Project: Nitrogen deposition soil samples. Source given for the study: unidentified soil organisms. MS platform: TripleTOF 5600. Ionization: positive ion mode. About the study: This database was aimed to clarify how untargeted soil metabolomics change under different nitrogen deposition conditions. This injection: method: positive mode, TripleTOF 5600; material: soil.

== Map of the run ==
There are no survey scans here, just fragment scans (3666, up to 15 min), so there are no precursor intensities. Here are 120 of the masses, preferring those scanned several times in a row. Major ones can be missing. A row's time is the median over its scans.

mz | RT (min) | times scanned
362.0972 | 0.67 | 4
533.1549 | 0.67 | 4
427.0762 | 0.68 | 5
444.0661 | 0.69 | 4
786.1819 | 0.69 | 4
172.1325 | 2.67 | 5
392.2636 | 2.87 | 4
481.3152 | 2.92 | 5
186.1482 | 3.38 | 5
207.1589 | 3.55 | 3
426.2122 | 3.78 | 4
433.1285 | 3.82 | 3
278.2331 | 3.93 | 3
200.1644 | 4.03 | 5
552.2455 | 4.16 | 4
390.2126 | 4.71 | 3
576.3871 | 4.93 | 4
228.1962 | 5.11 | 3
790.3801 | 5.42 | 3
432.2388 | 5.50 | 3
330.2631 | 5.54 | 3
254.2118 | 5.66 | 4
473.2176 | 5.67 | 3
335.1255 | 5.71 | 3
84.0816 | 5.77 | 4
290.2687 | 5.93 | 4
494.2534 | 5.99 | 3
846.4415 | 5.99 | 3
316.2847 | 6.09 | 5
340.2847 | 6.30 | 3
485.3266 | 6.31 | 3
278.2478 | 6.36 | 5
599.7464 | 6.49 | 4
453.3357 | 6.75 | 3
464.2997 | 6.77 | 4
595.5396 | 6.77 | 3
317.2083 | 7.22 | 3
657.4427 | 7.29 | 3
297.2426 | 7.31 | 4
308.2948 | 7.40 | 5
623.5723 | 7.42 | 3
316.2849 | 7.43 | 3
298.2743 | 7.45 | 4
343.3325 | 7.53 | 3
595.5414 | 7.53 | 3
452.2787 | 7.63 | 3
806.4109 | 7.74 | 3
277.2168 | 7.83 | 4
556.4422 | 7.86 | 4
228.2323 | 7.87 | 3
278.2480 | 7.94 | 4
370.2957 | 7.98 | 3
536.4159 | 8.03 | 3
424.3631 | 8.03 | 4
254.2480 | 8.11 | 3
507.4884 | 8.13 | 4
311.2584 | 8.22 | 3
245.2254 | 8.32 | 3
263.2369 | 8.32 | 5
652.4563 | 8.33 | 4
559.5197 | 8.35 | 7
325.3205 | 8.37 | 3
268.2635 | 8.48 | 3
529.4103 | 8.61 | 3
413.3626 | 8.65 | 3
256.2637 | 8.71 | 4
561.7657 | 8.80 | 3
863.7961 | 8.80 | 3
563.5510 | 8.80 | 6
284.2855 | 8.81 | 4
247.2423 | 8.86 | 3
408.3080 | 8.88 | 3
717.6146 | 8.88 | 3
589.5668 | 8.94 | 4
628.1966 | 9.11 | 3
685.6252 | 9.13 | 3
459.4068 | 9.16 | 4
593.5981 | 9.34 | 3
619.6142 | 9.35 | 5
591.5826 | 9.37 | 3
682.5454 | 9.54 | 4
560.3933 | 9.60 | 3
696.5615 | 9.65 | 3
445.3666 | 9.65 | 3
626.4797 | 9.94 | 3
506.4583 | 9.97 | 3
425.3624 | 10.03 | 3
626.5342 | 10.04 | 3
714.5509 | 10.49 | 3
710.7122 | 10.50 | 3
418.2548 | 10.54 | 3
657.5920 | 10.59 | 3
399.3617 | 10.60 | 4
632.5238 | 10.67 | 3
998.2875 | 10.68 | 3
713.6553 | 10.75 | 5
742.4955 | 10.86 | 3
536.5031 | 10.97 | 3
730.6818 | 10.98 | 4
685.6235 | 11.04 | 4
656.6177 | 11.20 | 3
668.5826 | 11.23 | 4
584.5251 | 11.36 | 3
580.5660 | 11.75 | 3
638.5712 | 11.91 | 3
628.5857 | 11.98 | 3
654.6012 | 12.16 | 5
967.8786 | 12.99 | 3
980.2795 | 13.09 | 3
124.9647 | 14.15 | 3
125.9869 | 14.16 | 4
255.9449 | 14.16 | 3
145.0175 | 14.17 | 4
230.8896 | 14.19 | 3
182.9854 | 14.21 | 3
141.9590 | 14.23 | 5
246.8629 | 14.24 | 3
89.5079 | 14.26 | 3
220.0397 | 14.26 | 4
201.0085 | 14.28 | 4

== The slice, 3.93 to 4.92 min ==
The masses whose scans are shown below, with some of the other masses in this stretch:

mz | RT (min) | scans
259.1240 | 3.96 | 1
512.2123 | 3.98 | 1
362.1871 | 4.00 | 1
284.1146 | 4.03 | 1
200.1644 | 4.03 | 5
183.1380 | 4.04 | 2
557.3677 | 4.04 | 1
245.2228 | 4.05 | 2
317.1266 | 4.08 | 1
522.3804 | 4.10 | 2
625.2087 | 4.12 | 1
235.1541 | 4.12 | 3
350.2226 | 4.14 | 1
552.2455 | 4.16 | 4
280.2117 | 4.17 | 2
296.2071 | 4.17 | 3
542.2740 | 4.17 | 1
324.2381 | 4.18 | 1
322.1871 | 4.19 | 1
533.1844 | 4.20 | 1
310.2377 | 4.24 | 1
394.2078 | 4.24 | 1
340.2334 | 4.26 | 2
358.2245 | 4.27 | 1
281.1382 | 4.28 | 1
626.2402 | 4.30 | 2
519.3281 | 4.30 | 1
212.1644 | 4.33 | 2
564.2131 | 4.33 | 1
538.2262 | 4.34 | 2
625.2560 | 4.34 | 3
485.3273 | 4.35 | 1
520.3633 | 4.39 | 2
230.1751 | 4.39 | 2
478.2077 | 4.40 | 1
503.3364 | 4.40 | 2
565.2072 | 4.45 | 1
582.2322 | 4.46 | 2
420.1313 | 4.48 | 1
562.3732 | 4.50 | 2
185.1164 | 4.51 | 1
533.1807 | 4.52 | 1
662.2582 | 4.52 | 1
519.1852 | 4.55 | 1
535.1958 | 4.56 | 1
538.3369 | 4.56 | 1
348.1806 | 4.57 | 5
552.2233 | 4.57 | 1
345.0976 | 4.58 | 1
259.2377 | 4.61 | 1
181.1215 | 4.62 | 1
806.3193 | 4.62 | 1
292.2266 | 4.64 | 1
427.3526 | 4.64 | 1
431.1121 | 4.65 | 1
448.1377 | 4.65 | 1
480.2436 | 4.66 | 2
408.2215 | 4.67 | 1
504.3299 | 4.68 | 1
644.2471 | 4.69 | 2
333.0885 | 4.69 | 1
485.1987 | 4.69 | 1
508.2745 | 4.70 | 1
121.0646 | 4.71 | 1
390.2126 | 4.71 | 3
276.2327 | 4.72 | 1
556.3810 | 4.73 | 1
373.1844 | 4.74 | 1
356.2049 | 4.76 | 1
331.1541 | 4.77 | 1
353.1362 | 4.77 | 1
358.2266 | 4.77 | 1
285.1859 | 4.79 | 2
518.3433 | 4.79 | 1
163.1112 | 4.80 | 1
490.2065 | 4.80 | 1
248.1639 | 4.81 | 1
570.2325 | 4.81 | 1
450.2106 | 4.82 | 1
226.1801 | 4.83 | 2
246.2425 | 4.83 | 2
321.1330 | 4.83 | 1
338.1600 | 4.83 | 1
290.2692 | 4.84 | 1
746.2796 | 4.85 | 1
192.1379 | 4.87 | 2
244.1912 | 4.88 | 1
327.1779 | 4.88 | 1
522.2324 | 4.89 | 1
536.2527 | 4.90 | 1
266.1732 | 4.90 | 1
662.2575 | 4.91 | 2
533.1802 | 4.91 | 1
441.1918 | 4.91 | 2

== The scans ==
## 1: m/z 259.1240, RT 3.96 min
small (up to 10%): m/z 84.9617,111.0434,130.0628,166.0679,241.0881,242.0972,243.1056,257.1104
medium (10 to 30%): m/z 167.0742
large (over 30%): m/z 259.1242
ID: The ion at 130.0628 would be the monomer if this is a proton-bound dimer. Precursor loses NH3 to 242.0972. No formula scored well. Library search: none.

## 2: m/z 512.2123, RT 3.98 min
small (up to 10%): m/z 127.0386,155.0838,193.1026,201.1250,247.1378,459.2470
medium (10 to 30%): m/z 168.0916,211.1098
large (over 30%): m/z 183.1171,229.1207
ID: Ion C24H34NO11+, likely [M+NH4]+ of C24H30O11; structure open.
Peaks: m/z 127.0386 C6H7O3+ | m/z 183.1171 C14H15+ | m/z 193.1026 C15H13+ | m/z 229.1207 C15H17O2+

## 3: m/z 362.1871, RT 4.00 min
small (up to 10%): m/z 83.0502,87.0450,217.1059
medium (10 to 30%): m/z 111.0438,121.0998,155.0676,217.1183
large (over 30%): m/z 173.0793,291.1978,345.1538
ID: By mass alone: 87.0450 C4H7O2+, 83.0502 C5H7O+. No formula scored well. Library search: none.

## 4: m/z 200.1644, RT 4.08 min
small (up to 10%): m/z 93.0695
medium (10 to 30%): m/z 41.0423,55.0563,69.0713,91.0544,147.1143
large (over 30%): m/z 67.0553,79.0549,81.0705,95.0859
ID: Composition C11H22NO2+; not identified further.
Peaks: m/z 67.0553 C5H7+ (C6H15NO2 lost) | m/z 79.0549 C6H7+ | m/z 81.0705 C6H9+ (C5H13NO2 lost) | m/z 91.0544 C7H7+ | m/z 93.0695 C7H9+ | m/z 95.0859 C7H11+ (C4H11NO2 lost)

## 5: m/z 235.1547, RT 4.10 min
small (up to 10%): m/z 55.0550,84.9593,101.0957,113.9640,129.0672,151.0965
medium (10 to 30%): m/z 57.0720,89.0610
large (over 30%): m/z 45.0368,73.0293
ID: Ion C11H23O5+, likely [M+H]+ of C11H22O5; structure open.
Candidates for C11H22O5 [M+H]+, with the chance of each: 2-[2-(2-butoxyethoxy)ethoxy]ethyl formate, CCCCOCCOCCOCCOC=O 0.20 | other 0.80
Peaks: m/z 55.0550 C4H7+ (C7H16O5 lost) | m/z 73.0293 C3H5O2+ (C8H18O3 lost) | m/z 101.0957 C6H13O+ (C5H10O4 lost) | m/z 151.0965 C6H15O4+ (C5H8O lost)

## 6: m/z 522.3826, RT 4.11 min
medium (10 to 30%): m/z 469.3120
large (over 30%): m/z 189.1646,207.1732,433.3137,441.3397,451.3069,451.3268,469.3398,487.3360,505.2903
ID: Ion formula probably C30H52NO6+. A better scan would help confirm this.
Peaks: m/z 189.1646 C14H21+ | m/z 207.1732 C14H23O+ | m/z 441.3397 C29H45O3+ | m/z 451.3069 C26H43O6+ (C4H9N lost) | m/z 451.3268 C26H45NO5+• | m/z 469.3398 C26H47NO6+•

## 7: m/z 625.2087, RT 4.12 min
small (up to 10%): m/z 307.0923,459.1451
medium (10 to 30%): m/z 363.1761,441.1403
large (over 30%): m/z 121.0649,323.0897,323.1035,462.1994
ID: Ranked ion formulas (unconfirmed): C24H37N2O17+ 0.22; C27H38NaO15+ 0.13. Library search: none.

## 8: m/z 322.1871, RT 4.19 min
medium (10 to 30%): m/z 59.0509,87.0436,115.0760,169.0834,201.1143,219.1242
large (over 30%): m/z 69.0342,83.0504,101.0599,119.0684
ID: Ion C14H28NO7+, likely [M+NH4]+ of C14H24O7; structure open.
Candidates for C14H24O7 [M+NH4]+, with the chance of each: COC(=O)CC(C)OC(=O)CC(C)OC(=O)CC(C)OC 0.14 | CCC(CC(=O)OC(C)CC(=O)OC)OC(=O)CC(C)O (in silico) 0.03 | other 0.83
Peaks: m/z 69.0342 C4H5O+ | m/z 83.0504 C5H7O+ | m/z 87.0436 C4H7O2+ | m/z 101.0599 C5H9O2+ | m/z 115.0760 C6H11O2+ | m/z 201.1143 C13H15NO+• | m/z 219.1242 C10H19O5+ (C4H9NO2 lost)

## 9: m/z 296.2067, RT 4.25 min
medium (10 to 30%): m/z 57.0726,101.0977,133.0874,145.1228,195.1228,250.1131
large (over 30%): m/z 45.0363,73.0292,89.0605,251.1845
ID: Composition C13H30NO6+; not identified further.
Peaks: m/z 73.0292 C3H5O2+ | m/z 89.0605 C4H9O2+ | m/z 145.1228 C8H17O2+ (C5H13NO4 lost) | m/z 195.1228 C8H19O5+ (C5H11NO lost) | m/z 251.1845 C12H27O5+ (CH3NO lost)

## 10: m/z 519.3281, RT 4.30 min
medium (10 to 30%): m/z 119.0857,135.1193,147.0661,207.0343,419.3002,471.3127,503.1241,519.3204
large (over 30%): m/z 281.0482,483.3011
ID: By mass alone: 119.0857 C9H11+. No formula scored well. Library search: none.

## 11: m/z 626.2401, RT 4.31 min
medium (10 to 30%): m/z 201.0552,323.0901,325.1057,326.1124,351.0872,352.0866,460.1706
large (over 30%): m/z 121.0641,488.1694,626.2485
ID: Ranked ion formulas (unconfirmed): C24H40N3O16+ 0.17. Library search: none.

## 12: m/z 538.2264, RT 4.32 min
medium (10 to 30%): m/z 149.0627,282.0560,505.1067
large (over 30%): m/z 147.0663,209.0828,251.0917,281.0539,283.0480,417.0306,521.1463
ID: Composition C26H36NO11+; not identified further. A better scan would help confirm this.
Peaks: m/z 147.0663 C6H11O4+ | m/z 209.0828 C14H11NO+• | m/z 251.0917 C13H15O5+ | m/z 281.0539 C12H11NO7+• | m/z 283.0480 C15H9NO5+•

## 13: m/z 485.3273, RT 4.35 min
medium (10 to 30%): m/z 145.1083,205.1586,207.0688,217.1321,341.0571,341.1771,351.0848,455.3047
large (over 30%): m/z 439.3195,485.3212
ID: Ion formula probably C30H45O5+.
Peaks: m/z 205.1586 C14H21O+ | m/z 341.1771 C21H25O4+ (C9H20O lost) | m/z 439.3195 C29H43O3+ (CH2O2 lost) | m/z 485.3212 C30H45O5+ precursor

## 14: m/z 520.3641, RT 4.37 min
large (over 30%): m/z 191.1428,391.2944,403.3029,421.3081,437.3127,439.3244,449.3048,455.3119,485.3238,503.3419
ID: Ion formula probably C30H50NO6+.
Peaks: m/z 191.1428 C13H19O+ | m/z 403.3029 C22H43O6+ (C8H7N lost) | m/z 421.3081 C29H41O2+ | m/z 437.3127 C25H43NO5+• | m/z 449.3048 C30H41O3+ | m/z 485.3238 C30H45O5+ (H2O + NH3 lost)

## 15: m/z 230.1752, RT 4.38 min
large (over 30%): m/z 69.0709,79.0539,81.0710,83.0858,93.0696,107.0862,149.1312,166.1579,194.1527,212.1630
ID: Ion C12H24NO3+, likely [M+H]+ of C12H23NO3; structure open.
Candidates for C12H23NO3 [M+H]+, with the chance of each: 12-amino-12-oxododecanoic acid, NC(=O)CCCCCCCCCCC(=O)O (in silico) 0.20 | other 0.80
Peaks: m/z 69.0709 C5H9+ (C7H15NO3 lost) | m/z 79.0539 C6H7+ | m/z 81.0710 C6H9+ (C6H15NO3 lost) | m/z 83.0858 C6H11+ (C6H13NO3 lost) | m/z 93.0696 C7H9+ | m/z 107.0862 C8H11+ | m/z 166.1579 C11H20N+ (CH2O2 + H2O lost) | m/z 194.1527 C12H20NO+ (2 H2O lost) | m/z 212.1630 C12H22NO2+ (H2O lost)

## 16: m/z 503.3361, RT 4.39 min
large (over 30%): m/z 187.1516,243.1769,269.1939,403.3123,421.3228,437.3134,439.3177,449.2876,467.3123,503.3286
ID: Composition C30H47O6+; not identified further.

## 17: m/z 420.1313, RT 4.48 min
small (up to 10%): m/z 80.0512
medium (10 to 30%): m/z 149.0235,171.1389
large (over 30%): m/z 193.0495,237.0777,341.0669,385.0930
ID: Composition C20H22NO9+; not identified further.
Peaks: m/z 149.0235 C8H5O3+ | m/z 193.0495 C10H9O4+ | m/z 237.0777 C15H11NO2+• | m/z 341.0669 C18H13O7+ | m/z 385.0930 C20H17O8+ (H2O + NH3 lost)

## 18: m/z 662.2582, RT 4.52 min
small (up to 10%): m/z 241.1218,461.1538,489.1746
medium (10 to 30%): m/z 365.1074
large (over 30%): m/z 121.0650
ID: Ranked ion formulas (unconfirmed): C34H41NNaO11+ 0.22. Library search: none.

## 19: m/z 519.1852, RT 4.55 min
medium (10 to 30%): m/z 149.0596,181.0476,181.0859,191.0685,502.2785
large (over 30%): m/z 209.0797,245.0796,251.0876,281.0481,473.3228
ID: Ion formula probably C26H31O11+.

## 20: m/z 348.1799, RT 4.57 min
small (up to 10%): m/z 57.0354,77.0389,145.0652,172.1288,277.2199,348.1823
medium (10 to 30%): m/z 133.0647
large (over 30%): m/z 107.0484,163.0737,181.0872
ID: Tentatively OCC(O)COc1ccc(Cc2ccc(OCC3CO3)cc2)cc1 (C19H22O5, [M+NH4]+).
Candidates for C19H22O5 [M+NH4]+, with the chance of each: OCC(O)COc1ccc(Cc2ccc(OCC3CO3)cc2)cc1 0.61 | other 0.39
Peaks: m/z 77.0389 C6H5+ | m/z 107.0484 C7H7O+ | m/z 133.0647 C9H9O+ | m/z 145.0652 C10H9O+ | m/z 181.0872 C10H13O3+ (C9H13NO2 lost) | m/z 348.1823 C19H26NO5+ precursor

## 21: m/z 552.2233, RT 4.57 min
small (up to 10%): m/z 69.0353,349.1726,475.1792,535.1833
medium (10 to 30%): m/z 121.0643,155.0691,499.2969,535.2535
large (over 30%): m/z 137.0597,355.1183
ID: Ion formula probably C30H34NO9+.
Peaks: m/z 121.0643 C8H9O+ | m/z 137.0597 C8H9O2+ | m/z 155.0691 C8H11O3+ | m/z 355.1183 C20H19O6+ (C10H15NO3 lost)

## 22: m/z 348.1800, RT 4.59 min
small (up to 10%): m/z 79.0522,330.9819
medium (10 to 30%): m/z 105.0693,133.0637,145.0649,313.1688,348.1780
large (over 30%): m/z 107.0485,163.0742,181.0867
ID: Tentatively OCC(O)COc1ccc(Cc2ccc(OCC3CO3)cc2)cc1 (C19H22O5, [M+NH4]+). Class: Benzene and substituted derivatives.
Candidates for C19H22O5 [M+NH4]+, with the chance of each: OCC(O)COc1ccc(Cc2ccc(OCC3CO3)cc2)cc1 0.61 | other 0.39
Peaks: m/z 105.0693 C8H9+ | m/z 107.0485 C7H7O+ | m/z 133.0637 C9H9O+ | m/z 145.0649 C10H9O+ | m/z 163.0742 C10H11O2+ (C9H15NO3 lost) | m/z 181.0867 C10H13O3+ (C9H13NO2 lost) | m/z 313.1688 C19H23NO3+• | m/z 348.1780 C19H26NO5+ precursor

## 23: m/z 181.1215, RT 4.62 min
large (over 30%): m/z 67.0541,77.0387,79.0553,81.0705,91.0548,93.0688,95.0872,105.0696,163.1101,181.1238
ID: Ion C11H17O2+, likely [M+H]+ of C11H16O2; structure open.
Candidates for C11H16O2 [M+H]+, with the chance of each: Dihydroactinidiolide, CC1(C)CCCC2(C)OC(=O)C=C12 0.11 | other 0.89
Peaks: m/z 67.0541 C5H7+ (C6H10O2 lost) | m/z 77.0387 C6H5+ (C5H12O2 lost) | m/z 79.0553 C6H7+ (C5H10O2 lost) | m/z 81.0705 C6H9+ (C5H8O2 lost) | m/z 91.0548 C7H7+ (C4H10O2 lost) | m/z 93.0688 C7H9+ (C4H8O2 lost) | m/z 105.0696 C8H9+ (C3H8O2 lost) | m/z 181.1238 C11H17O2+ precursor

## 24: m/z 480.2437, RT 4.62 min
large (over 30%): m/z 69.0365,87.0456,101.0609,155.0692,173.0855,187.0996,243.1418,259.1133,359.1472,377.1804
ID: Composition C21H38NO11+; not identified further. A better scan would help confirm this.

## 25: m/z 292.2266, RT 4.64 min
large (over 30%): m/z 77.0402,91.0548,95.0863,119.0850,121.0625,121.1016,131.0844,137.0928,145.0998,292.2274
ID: Composition C18H30NO2+; not identified further.
Peaks: m/z 91.0548 C7H7+ | m/z 95.0863 C7H11+ (C11H19NO2 lost) | m/z 119.0850 C9H11+ (C9H19NO2 lost) | m/z 121.1016 C9H13+ (C9H17NO2 lost) | m/z 131.0844 C10H11+ (C8H19NO2 lost) | m/z 292.2274 C18H30NO2+ precursor

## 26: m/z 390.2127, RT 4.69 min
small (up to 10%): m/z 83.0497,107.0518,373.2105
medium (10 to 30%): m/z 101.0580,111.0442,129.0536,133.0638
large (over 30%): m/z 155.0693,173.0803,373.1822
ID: Ion C18H32NO8+, likely [M+NH4]+ of C18H28O8; structure open.
Candidates for C18H28O8 [M+NH4]+, with the chance of each: O=C1CCCCC(=O)OCCOC(=O)CCCCC(=O)OCCCCO1 (in silico) 0.11 | other 0.89
Peaks: m/z 83.0497 C5H7O+ | m/z 111.0442 C6H7O2+ | m/z 129.0536 C6H9O3+ | m/z 133.0638 C9H9O+ | m/z 155.0693 C8H11O3+ | m/z 173.0803 C8H13O4+

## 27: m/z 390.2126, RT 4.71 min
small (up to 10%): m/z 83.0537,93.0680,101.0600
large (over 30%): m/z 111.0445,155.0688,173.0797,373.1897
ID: No formula scored well. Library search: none.

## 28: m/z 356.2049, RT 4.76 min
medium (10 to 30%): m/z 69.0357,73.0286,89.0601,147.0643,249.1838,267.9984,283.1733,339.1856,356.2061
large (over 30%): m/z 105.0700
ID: By mass alone: 105.0700 C8H9+, 89.0601 C4H9O2+, 73.0286 C3H5O2+. Commonly read as 89.0601 (polyethylene glycol unit), though other structures fit. Ranked ion formulas (unconfirmed): C18H30NO6+ 0.12. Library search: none.

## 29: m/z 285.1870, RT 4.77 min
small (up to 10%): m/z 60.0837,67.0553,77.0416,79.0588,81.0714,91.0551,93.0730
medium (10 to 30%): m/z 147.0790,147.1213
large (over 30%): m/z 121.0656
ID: By mass alone: 121.0656 C8H9O+, 91.0551 C7H7+, 67.0553 C5H7+. Ranked ion formulas (unconfirmed): C19H25O2+ 0.31. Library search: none.

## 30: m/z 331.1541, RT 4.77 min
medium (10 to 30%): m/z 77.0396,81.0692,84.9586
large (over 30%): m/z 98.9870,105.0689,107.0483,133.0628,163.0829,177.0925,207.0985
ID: Composition C19H23O5+; not identified further.

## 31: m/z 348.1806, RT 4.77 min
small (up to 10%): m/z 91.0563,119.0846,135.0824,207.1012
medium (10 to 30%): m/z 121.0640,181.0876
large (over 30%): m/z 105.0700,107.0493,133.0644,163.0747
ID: Ion C19H26NO5+, likely [M+NH4]+ of C19H22O5; structure open.
Candidates for C19H22O5 [M+NH4]+, with the chance of each: OCC(O)COc1ccc(Cc2ccc(OCC3CO3)cc2)cc1 0.09 | OCC(O)COc1ccccc1Cc1ccccc1OCC1CO1 0.06 | OCC(O)COc1ccccc1Cc1ccc(OCC2CO2)cc1 0.05 | other 0.80
Peaks: m/z 105.0700 C8H9+ | m/z 107.0493 C7H7O+ | m/z 119.0846 C9H11+ | m/z 121.0640 C8H9O+ | m/z 133.0644 C9H9O+ | m/z 163.0747 C10H11O2+ (C9H15NO3 lost) | m/z 181.0876 C13H11N+• | m/z 207.1012 C12H15O3+ (C7H11NO2 lost)

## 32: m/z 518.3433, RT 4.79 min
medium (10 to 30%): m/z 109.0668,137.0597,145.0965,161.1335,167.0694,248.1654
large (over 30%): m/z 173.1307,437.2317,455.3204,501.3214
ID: By mass alone: 161.1335 C12H17+, 145.0965 C6H13N2O2+. No formula scored well. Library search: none.

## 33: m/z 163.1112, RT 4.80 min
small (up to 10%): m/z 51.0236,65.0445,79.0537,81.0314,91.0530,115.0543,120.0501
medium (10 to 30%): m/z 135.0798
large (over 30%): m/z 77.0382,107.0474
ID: Composition C11H15O+; not identified further. Much of the strong signal is not assigned to this ion.

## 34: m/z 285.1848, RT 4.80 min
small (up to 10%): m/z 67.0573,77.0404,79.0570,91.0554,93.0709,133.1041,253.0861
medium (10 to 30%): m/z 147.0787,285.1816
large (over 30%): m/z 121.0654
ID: Tentatively Androsta-1,4-Dien-3,17-Dione, CC12C=CC(=O)C=C1CCC1C2CCC2(C)C(=O)CCC12 (C19H24O2, [M+H]+).
Candidates for C19H24O2 [M+H]+, with the chance of each: Androsta-1,4-Dien-3,17-Dione, CC12C=CC(=O)C=C1CCC1C2CCC2(C)C(=O)CCC12 0.51 | Estrone 3-methyl ether, COc1ccc2c(c1)CCC1C2CCC2(C)C(=O)CCC12 0.08 | CC12CCC3C(CCC4=CC(=O)C=CC43C)C1CC(=O)C2 0.06 | other 0.35
Peaks: m/z 91.0554 C7H7+ (C12H18O2 lost) | m/z 93.0709 C7H9+ (C12H16O2 lost) | m/z 121.0654 C8H9O+ (C11H16O lost) | m/z 285.1816 C19H25O2+ precursor

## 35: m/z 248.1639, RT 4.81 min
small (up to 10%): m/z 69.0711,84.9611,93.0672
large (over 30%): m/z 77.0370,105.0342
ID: Composition C15H22NO2+; not identified further.
Peaks: m/z 69.0711 C5H9+ (C10H13NO2 lost) | m/z 105.0342 C7H5O+ (C8H17NO lost)

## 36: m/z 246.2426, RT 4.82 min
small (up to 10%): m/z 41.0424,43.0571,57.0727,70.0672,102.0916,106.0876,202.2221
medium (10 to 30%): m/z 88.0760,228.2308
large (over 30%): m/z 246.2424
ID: Composition C14H32NO2+; not identified further. A better scan would help confirm this.
Peaks: m/z 228.2308 C14H30NO+ (H2O lost) | m/z 246.2424 C14H32NO2+ precursor

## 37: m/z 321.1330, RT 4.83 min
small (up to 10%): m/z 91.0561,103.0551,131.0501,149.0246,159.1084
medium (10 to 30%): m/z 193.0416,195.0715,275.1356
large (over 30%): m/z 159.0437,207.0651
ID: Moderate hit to mycophenolic acid, COc1c(C)c2c(c(O)c1CC=C(C)CCC(=O)O)C(=O)OC2; C17H20O6 as [M+H]+. The formula is firmer than the structure.
Peaks: m/z 103.0551 C8H7+ | m/z 131.0501 C9H7O+ (C8H14O5 lost) | m/z 159.0437 C10H7O2+ (C7H14O4 lost) | m/z 207.0651 C11H11O4+ (C6H10O2 lost)

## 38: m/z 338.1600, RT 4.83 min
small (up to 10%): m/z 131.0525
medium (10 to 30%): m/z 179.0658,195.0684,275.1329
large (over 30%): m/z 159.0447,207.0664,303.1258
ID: Appears at about the same time as scan 37, and the two masses fit one molecule, C17H20O6, as [M+H]+ there and [M+NH4]+ here. The ion is then C17H24NO6+.
Peaks: m/z 159.0447 C10H7O2+ (C7H17NO4 lost) | m/z 207.0664 C11H11O4+ (C6H13NO2 lost)

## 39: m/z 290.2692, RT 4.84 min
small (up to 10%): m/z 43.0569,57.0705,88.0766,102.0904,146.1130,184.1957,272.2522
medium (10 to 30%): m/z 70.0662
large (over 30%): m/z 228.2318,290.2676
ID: Ion C16H36NO3+, likely [M+H]+ of C16H35NO3; structure open.
Candidates for C16H35NO3 [M+H]+, with the chance of each: N,N-bis(2-hydroxyethyl)dodecan-1-amine oxide, CCCCCCCCCCCC[N+]([O-])(CCO)CCO 0.23 | 2-[decyl-[2-(2-hydroxyethoxy)ethyl]amino]ethanol, CCCCCCCCCCN(CCO)CCOCCO 0.21 | 1-[bis(2-hydroxyethyl)amino]dodecan-2-ol, CCCCCCCCCCC(O)CN(CCO)CCO 0.05 | other 0.51
Peaks: m/z 57.0705 C4H9+ | m/z 70.0662 C4H8N+ | m/z 88.0766 C4H10NO+ | m/z 102.0904 C5H12NO+ (C11H24O2 lost) | m/z 228.2318 C14H30NO+ (C2H6O2 lost) | m/z 290.2676 C16H36NO3+ precursor

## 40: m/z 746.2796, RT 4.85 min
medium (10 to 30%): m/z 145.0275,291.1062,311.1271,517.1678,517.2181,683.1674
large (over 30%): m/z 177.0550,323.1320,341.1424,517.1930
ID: Ion C40H44NO13+, likely [M+NH4]+ of C40H40O13; structure open. A better scan would help confirm this.
Candidates for C40H40O13 [M+NH4]+, with the chance of each: COc1cc(C=CC(=O)OCCC(O)c2cc(OC)c3c(c2)C(COC(=O)C=Cc2ccc(O)c(OC)c2)C(c2ccc(O)c(OC)c2)O3)ccc1O (in silico) 0.11 | COc1cc(C=CC(=O)OCC=Cc2ccc(OC(COC(=O)C=Cc3ccc(O)c(OC)c3)C(O)c3ccc(O)c(OC)c3)c(OC)c2)ccc1O (in silico) 0.04 | other 0.85
Peaks: m/z 145.0275 C9H5O2+ | m/z 177.0550 C10H9O3+ | m/z 291.1062 C12H19O8+ | m/z 311.1271 C19H19O4+ | m/z 323.1320 C13H23O9+ | m/z 341.1424 C13H25O10+ | m/z 517.1678 C26H29O11+ | m/z 517.1930 C23H33O13+

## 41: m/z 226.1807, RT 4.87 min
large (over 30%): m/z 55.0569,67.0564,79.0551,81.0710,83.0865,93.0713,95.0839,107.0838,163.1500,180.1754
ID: Composition C13H24NO2+; not identified further. A better scan would help confirm this.

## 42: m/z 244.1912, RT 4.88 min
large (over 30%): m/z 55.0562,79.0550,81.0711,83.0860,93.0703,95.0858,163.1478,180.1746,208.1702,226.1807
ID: Level 3: related to the [M+H]+ ion of Brassylic acid, O=C(O)CCCCCCCCCCCC(=O)O, with +HN -O (-0.9840 Da). That gives C13H25NO3 ([M+H]+). Reads as O replaced by NH (such as acid to amide). Treat the relationship as a lead only.
Peaks: m/z 79.0550 C6H7+ | m/z 81.0711 C6H9+ (C7H17NO3 lost) | m/z 83.0860 C6H11+ (C7H15NO3 lost) | m/z 93.0703 C7H9+ | m/z 95.0858 C7H11+ (C6H15NO3 lost) | m/z 163.1478 C12H19+ | m/z 180.1746 C12H22N+ (CH2O2 + H2O lost) | m/z 208.1702 C13H22NO+ (2 H2O lost) | m/z 226.1807 C13H24NO2+ (H2O lost)

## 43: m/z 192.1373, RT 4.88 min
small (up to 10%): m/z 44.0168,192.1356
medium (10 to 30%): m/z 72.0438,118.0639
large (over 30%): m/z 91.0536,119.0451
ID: [M+H]+ of C12H17NO, probably DEET, CCN(CC)C(=O)c1cccc(C)c1.
Candidates for C12H17NO [M+H]+, with the chance of each: DEET, CCN(CC)C(=O)c1cccc(C)c1 0.79 | other 0.21
Peaks: m/z 72.0438 C3H6NO+ (C9H12 lost) | m/z 91.0536 C7H7+ (piece *c1cccc(C)c1) | m/z 118.0639 C8H8N+ (C4H10O lost)

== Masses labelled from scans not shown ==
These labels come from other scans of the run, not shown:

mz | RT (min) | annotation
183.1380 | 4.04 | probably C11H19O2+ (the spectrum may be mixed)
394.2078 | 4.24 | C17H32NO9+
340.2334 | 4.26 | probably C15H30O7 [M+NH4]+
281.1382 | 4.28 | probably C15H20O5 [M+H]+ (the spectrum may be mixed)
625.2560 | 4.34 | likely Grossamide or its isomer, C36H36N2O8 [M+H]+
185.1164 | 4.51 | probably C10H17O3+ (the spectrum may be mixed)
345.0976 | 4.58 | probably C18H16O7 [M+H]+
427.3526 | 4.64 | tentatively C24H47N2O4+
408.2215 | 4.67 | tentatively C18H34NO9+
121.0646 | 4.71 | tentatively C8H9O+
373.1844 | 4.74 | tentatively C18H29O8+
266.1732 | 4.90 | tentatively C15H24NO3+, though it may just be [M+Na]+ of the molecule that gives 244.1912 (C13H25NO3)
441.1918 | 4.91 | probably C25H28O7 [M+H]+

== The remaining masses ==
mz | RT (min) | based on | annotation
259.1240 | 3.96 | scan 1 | not assigned
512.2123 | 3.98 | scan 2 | probably C24H30O11 [M+NH4]+
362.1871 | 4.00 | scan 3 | not assigned
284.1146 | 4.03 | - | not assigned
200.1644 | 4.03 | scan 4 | C11H22NO2+
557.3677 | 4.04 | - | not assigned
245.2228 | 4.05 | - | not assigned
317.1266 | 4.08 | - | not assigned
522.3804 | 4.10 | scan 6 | tentatively C30H52NO6+
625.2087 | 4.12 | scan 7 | not assigned
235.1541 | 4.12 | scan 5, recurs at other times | probably C11H22O5 [M+H]+ (perhaps background, or a peak's tail)
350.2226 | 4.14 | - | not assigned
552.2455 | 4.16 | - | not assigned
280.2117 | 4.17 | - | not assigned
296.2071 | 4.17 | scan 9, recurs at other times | C13H30NO6+ (perhaps background, or a peak's tail)
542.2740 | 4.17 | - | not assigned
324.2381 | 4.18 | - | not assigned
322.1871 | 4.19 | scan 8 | probably C14H24O7 [M+NH4]+
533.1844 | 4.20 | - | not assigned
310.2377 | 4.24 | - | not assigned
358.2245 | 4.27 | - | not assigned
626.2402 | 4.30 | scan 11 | not assigned
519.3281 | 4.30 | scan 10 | not assigned
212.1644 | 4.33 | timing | probably [M+H-H2O]+ of the molecule that gives 230.1751 (C12H23NO3)
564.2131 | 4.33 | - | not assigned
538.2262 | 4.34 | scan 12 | probably C26H36NO11+
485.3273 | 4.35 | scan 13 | tentatively C30H45O5+
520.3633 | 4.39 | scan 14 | tentatively C30H50NO6+
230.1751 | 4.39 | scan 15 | probably C12H23NO3 [M+H]+
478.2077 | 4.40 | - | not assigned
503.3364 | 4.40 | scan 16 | probably C30H47O6+
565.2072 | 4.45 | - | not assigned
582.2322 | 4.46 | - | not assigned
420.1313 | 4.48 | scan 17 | C20H22NO9+
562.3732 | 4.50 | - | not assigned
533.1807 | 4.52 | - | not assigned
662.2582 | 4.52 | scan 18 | not assigned
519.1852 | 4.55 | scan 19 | tentatively C26H31O11+
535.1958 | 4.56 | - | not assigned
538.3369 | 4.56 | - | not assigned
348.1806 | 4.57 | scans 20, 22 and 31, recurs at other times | tentatively OCC(O)COc1ccc(Cc2ccc(OCC3CO3)cc2)cc1, C19H22O5 [M+NH4]+ (perhaps background, or a peak's tail)
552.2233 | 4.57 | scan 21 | tentatively C30H34NO9+
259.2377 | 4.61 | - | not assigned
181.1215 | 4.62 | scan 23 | probably C11H16O2 [M+H]+
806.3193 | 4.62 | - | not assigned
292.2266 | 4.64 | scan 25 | C18H30NO2+
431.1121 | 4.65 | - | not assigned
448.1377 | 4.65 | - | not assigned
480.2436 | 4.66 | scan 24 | probably C21H38NO11+
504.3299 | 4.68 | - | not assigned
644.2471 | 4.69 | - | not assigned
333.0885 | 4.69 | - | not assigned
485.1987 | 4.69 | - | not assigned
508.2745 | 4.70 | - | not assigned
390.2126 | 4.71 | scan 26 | probably C18H28O8 [M+NH4]+
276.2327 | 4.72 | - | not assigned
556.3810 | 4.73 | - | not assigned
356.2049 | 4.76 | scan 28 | not assigned
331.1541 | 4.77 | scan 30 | probably C19H23O5+
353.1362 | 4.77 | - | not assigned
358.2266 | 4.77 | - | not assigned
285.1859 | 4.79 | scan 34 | tentatively Androsta-1,4-Dien-3,17-Dione, C19H24O2 [M+H]+
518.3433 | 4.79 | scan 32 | not assigned
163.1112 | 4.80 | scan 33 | probably C11H15O+ (the spectrum may be mixed)
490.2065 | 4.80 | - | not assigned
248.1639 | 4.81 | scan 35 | C15H22NO2+
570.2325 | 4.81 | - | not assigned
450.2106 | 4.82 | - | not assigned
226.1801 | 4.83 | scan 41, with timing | probably [M+H-H2O]+ of the molecule that gives 244.1912 (C13H25NO3)
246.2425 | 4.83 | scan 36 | probably C14H32NO2+
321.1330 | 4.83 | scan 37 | tentatively mycophenolic acid or an isomer, C17H20O6 [M+H]+
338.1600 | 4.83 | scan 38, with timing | probably [M+NH4]+ of the molecule that gives 321.1330 (tentatively mycophenolic acid or an isomer)
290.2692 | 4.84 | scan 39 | probably C16H35NO3 [M+H]+
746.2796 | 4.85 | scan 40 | probably C40H40O13 [M+NH4]+
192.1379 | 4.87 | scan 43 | likely DEET, C12H17NO [M+H]+
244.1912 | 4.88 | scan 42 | probably C13H25NO3 [M+H]+
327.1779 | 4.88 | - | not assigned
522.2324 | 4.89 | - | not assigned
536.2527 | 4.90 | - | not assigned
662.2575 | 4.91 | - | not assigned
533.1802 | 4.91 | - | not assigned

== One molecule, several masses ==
- At 4.39 min, 2 masses probably come from one molecule, C12H23NO3: 230.1751 [M+H]+ and 212.1644 [M+H-H2O]+.
- At 4.83 min, 2 masses probably come from one molecule, tentatively mycophenolic acid or an isomer (C17H20O6): 321.1330 [M+H]+ and 338.1600 [M+NH4]+.
- At 4.88 min, 2 masses probably come from one molecule, C13H25NO3: 244.1912 [M+H]+ and 226.1801 [M+H-H2O]+.